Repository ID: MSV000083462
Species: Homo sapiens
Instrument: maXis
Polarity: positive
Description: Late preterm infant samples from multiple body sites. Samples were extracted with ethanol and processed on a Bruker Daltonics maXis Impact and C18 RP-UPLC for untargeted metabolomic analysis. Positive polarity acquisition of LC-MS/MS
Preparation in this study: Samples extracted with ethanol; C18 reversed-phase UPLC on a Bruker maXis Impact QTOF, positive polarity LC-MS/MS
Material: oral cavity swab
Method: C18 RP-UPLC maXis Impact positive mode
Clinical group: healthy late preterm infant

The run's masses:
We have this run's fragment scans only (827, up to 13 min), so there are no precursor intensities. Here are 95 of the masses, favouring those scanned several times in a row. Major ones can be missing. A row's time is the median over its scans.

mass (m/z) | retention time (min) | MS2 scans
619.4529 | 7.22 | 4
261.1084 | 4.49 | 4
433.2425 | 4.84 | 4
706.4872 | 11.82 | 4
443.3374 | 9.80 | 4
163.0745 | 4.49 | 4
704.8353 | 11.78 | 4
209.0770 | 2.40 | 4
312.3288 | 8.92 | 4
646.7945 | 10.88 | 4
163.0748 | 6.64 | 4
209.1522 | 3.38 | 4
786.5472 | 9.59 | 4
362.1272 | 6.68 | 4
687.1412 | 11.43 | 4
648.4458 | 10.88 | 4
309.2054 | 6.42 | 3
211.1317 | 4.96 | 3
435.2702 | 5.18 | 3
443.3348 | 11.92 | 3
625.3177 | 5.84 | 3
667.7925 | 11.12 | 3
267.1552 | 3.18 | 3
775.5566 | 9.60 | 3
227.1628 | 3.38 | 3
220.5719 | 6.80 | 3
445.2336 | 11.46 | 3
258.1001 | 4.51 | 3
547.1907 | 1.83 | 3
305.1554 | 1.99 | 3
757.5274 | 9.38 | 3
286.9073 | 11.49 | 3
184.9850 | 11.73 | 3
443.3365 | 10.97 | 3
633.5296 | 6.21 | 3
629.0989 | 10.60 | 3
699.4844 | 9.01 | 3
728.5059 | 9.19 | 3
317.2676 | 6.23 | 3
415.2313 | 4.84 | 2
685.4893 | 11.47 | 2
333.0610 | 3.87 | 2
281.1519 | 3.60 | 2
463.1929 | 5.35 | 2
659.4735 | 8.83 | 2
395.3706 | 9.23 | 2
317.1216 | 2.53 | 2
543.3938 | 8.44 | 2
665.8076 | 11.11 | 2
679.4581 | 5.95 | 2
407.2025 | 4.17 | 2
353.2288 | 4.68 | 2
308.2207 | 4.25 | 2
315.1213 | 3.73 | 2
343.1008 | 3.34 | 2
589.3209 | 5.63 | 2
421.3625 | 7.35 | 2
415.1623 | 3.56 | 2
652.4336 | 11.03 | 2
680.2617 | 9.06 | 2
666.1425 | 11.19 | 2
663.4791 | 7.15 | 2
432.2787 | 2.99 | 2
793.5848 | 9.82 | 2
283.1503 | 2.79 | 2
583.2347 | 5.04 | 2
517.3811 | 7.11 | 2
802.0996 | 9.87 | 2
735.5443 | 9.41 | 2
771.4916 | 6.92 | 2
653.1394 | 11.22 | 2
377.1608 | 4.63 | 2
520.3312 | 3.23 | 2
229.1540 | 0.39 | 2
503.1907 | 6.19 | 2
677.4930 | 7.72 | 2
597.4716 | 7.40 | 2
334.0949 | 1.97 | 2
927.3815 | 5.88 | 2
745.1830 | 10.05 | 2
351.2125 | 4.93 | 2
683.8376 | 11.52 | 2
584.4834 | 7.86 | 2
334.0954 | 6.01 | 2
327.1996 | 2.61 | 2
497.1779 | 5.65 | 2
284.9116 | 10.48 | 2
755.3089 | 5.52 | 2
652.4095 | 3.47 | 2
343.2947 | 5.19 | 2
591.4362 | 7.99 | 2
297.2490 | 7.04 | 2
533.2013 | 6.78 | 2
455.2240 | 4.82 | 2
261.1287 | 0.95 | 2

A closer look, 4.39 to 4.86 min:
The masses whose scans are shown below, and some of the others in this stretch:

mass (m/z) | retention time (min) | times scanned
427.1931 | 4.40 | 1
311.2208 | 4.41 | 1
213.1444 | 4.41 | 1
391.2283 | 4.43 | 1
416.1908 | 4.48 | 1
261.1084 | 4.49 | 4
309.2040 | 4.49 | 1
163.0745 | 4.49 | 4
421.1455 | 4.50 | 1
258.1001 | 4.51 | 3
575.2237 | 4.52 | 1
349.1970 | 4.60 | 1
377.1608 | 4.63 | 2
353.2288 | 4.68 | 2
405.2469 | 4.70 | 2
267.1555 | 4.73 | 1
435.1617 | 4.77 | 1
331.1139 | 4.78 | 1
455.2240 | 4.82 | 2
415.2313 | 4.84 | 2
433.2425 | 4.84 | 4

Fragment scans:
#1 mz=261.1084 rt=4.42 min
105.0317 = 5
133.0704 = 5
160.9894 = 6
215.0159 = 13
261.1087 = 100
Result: Ion formula probably C13H18NaO4+. Another ion of the same compound would help confirm this.

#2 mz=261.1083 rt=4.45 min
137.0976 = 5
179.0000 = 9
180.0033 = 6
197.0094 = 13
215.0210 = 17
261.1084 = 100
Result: Ion formula probably C13H18NaO4+. Another ion of the same compound would help confirm this.

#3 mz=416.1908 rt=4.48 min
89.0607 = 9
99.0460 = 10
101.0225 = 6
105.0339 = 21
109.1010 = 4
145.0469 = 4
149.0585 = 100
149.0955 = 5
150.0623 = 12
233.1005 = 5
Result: Likely formula C19H26O9 ([M+NH4]+, ion C19H30NO9+). This scan alone may not settle the call. (p = 0.92).
Possible structures for C19H26O9 [M+NH4]+ (probability): O=C(O)CCC(=O)OCCOCCOCCOCCOC(=O)c1ccccc1 (in silico) 19% | something else 81%
Assigned peaks: 89.0607 C4H9O2+ | 101.0225 C4H5O3+ | 105.0339 C7H5O+ | 109.1010 C8H13+ | 149.0585 C9H9O2+ | 149.0955 C10H13O+ | 233.1005 C10H17O6+

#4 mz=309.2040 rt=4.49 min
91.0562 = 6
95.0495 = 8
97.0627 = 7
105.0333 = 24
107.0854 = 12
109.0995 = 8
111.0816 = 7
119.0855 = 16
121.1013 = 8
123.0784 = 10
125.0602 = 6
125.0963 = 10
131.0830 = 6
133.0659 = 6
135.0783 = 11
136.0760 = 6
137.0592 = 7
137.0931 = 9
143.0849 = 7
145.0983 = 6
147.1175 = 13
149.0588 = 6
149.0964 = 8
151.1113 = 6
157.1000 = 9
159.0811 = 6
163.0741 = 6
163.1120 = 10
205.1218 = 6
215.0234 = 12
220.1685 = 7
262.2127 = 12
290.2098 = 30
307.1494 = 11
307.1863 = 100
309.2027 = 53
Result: Ion formula probably C18H29O4+. This spectrum alone may not be enough to confirm it.

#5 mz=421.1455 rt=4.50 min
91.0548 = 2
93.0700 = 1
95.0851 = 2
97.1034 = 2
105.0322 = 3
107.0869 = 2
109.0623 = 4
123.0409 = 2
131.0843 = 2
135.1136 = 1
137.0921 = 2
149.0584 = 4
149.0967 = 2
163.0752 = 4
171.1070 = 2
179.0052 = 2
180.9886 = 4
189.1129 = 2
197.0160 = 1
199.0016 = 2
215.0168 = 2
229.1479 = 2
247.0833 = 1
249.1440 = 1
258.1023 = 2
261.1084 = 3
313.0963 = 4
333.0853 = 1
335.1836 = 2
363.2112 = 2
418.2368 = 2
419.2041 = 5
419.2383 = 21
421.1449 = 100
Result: Appears at about the same time as scan 3, and together they fit one molecule, C19H26O9, as [M+NH4]+ there and [M+Na]+ here. That would make the ion C19H26NaO9+.

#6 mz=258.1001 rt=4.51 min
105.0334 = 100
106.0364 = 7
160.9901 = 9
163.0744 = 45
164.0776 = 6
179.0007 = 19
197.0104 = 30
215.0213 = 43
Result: Probably not a sample metabolite as such: calcium adduct ion, CaC10H20NO4+. (p = 0.52)

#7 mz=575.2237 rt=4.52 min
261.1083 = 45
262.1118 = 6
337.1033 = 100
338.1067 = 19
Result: Ion formula probably C31H36NaO9+. (p = 0.60)

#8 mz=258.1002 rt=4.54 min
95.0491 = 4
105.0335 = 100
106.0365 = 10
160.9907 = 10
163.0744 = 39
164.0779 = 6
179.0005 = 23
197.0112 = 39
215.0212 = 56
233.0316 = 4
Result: Probably not a sample metabolite as such: calcium adduct ion, CaC10H20NO4+. (p = 0.52)

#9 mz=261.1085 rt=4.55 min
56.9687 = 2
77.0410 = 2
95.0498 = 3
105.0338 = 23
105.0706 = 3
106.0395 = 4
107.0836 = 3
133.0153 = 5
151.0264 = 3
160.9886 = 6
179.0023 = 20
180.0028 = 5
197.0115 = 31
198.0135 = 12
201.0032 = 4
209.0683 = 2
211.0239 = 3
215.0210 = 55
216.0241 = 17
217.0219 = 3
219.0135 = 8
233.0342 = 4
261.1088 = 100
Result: Ion formula probably C13H18NaO4+. Another ion of the same compound would help confirm this. Much of the strong signal is not assigned to this ion.

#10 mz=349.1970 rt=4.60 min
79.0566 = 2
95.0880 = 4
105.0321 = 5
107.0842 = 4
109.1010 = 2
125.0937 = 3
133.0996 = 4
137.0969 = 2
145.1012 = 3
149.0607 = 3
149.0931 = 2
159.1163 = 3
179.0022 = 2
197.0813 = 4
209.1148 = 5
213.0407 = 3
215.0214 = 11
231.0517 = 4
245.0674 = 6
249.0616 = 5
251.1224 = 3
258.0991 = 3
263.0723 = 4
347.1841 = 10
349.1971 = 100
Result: Ion formula probably C20H29O5+. This scan alone may not settle the call.

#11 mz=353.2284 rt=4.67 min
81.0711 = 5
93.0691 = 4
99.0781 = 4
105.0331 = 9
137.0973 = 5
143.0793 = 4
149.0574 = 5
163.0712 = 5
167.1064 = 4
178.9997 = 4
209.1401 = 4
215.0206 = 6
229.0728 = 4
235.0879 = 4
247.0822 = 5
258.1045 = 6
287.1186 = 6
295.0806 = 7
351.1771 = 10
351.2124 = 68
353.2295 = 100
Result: Ion formula probably C20H33O5+. This scan alone may not settle the call.

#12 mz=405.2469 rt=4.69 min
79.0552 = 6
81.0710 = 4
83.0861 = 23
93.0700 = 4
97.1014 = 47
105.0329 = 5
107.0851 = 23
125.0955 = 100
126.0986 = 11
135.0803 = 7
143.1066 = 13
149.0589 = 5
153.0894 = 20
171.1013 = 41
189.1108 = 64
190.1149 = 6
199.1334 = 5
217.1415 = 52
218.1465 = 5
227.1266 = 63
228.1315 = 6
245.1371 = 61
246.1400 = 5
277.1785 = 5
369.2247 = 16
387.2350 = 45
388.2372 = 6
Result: Ion formula probably C20H37O8+.
Assigned peaks: 79.0552 C6H7+ | 81.0710 C6H9+ | 83.0861 C6H11+ | 93.0700 C7H9+ | 97.1014 C7H13+ | 105.0329 C7H5O+ | 107.0851 C8H11+ | 125.0955 C8H13O+ | 135.0803 C9H11O+ | 143.1066 C8H15O2+ | 149.0589 C9H9O2+ | 153.0894 C9H13O2+ | 171.1013 C9H15O3+ | 189.1108 C9H17O4+ | 199.1334 C11H19O3+ | 217.1415 C11H21O4+ | 227.1266 C12H19O4+ | 245.1371 C12H21O5+ | 277.1785 C17H25O3+ | 369.2247 C20H33O6+ (2 H2O lost) | 387.2350 C20H35O7+ (H2O lost)

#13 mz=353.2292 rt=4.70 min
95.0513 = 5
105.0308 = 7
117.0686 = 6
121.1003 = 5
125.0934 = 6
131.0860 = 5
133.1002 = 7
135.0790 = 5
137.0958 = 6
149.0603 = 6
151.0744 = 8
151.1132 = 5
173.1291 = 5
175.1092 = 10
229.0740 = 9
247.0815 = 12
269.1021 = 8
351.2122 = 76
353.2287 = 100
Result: Ion formula probably C20H33O5+. This scan alone may not settle the call.

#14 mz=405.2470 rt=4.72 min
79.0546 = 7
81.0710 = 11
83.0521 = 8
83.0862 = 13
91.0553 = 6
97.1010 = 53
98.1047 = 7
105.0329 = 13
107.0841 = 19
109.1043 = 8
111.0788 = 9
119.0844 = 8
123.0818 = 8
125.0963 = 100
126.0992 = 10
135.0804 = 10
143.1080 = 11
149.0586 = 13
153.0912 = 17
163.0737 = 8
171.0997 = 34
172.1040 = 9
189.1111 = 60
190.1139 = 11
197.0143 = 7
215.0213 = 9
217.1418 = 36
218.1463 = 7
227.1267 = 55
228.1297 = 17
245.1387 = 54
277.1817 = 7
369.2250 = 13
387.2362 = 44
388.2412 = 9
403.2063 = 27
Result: Ion formula probably C20H37O8+.
Assigned peaks: 79.0546 C6H7+ | 81.0710 C6H9+ | 83.0862 C6H11+ | 91.0553 C7H7+ | 97.1010 C7H13+ | 105.0329 C7H5O+ | 107.0841 C8H11+ | 111.0788 C7H11O+ | 119.0844 C9H11+ | 125.0963 C8H13O+ | 135.0804 C9H11O+ | 149.0586 C9H9O2+ | 153.0912 C9H13O2+ | 163.0737 C10H11O2+ | 171.0997 C9H15O3+ | 189.1111 C9H17O4+ | 217.1418 C11H21O4+ | 227.1267 C12H19O4+ | 245.1387 C12H21O5+ | 277.1817 C17H25O3+ | 369.2250 C20H33O6+ (2 H2O lost) | 387.2362 C20H35O7+ (H2O lost)

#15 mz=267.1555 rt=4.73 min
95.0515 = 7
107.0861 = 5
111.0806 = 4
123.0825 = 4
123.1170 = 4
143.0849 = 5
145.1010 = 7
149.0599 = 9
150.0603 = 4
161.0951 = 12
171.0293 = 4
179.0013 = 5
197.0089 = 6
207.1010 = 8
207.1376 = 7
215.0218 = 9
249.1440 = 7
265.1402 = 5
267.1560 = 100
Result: Ion formula probably C13H24NaO4+. This scan alone may not settle the call.

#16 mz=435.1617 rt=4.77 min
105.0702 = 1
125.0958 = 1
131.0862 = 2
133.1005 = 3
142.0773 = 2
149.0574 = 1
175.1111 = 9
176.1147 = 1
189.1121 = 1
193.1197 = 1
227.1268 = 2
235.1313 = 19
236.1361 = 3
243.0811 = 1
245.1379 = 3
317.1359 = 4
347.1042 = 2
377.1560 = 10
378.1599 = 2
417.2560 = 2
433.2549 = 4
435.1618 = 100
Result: Ion formula probably C20H28NaO9+. This scan alone may not settle the call. (p = 0.74).
Assigned peaks: 105.0702 C8H9+ | 125.0958 C8H13O+ | 131.0862 C10H11+ | 133.1005 C10H13+ | 175.1111 C12H15O+ | 189.1121 C9H17O4+ | 243.0811 C9H16NaO6+ | 245.1379 C12H21O5+ | 435.1618 precursor

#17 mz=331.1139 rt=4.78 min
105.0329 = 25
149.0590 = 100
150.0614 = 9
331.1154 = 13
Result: Likely formula C16H20O6 ([M+Na]+, ion C16H20NaO6+). (p = 0.83).
Possible structures for C16H20O6 [M+Na]+ (probability): 2-[2-(2-prop-2-enoyloxyethoxy)ethoxy]ethyl benzoate, C=CC(=O)OCCOCCOCCOC(=O)c1ccccc1 9% | CCOC(=O)CC1(C2(c3ccccc3)OCCO2)OCCO1 8% | something else 83%
Assigned peaks: 105.0329 C7H5O+ | 149.0590 C9H9O2+ | 331.1154 precursor

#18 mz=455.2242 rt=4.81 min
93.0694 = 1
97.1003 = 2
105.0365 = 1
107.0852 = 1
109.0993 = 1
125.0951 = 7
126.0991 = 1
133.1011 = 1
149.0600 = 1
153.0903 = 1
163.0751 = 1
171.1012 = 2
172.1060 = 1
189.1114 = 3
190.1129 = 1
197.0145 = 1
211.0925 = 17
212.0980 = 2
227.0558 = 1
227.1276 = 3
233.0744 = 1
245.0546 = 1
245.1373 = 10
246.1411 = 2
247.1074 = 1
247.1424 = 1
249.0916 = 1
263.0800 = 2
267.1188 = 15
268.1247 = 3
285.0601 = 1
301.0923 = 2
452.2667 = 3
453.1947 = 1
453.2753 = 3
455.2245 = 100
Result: Ion formula probably C21H36NaO9+.
Assigned peaks: 93.0694 C7H9+ | 97.1003 C7H13+ | 107.0852 C8H11+ | 125.0951 C8H13O+ | 133.1011 C10H13+ | 149.0600 C9H9O2+ | 153.0903 C9H13O2+ | 163.0751 C10H11O2+ | 171.1012 C9H15O3+ | 189.1114 C9H17O4+ | 211.0925 C9H16NaO4+ | 227.0558 C10H11O6+ | 227.1276 C12H19O4+ | 285.0601 C10H14NaO8+ | 301.0923 C13H17O8+ | 455.2245 precursor

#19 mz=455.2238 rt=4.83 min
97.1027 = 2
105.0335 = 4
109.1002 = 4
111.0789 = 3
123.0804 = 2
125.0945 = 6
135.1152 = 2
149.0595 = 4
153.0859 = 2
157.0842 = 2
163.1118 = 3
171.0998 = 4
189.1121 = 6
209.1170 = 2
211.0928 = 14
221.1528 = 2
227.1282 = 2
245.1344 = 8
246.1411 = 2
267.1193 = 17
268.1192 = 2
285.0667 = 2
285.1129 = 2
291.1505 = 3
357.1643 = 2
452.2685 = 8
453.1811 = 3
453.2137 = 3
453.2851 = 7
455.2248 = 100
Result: Ion formula probably C21H36NaO9+.
Assigned peaks: 105.0335 C7H5O+ | 109.1002 C8H13+ | 123.0804 C8H11O+ | 149.0595 C9H9O2+ | 163.1118 C11H15O+ | 189.1121 C9H17O4+ | 209.1170 C12H17O3+ | 211.0928 C9H16NaO4+ | 221.1528 C14H21O2+ | 227.1282 C12H19O4+ | 455.2248 precursor

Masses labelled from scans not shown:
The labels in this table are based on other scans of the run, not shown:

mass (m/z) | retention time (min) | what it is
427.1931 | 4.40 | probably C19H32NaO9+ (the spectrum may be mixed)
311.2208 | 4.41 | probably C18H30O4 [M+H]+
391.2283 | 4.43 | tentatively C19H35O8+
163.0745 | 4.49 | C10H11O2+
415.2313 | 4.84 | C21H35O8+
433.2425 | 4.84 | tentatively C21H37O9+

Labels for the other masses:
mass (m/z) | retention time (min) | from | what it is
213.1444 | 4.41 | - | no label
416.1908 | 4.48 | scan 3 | probably C19H26O9 [M+NH4]+
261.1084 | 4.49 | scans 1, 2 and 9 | tentatively C13H18NaO4+
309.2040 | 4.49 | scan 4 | tentatively C18H29O4+
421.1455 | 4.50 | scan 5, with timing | probably [M+Na]+ of the molecule that gives 416.1908 (C19H26O9)
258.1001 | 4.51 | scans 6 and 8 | probably a calcium adduct ion
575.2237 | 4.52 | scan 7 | tentatively C31H36NaO9+
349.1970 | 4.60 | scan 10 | tentatively C20H29O5+
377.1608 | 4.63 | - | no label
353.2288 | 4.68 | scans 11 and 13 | tentatively C20H33O5+
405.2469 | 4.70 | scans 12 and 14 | tentatively C20H37O8+
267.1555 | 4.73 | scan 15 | tentatively C13H24NaO4+
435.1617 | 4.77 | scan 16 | tentatively C20H28NaO9+
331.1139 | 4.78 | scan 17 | probably C16H20O6 [M+Na]+
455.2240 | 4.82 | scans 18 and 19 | tentatively C21H36NaO9+

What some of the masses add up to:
- At 4.48 min, 2 masses probably come from one molecule, C19H26O9: 416.1908 [M+NH4]+ and 421.1455 [M+Na]+.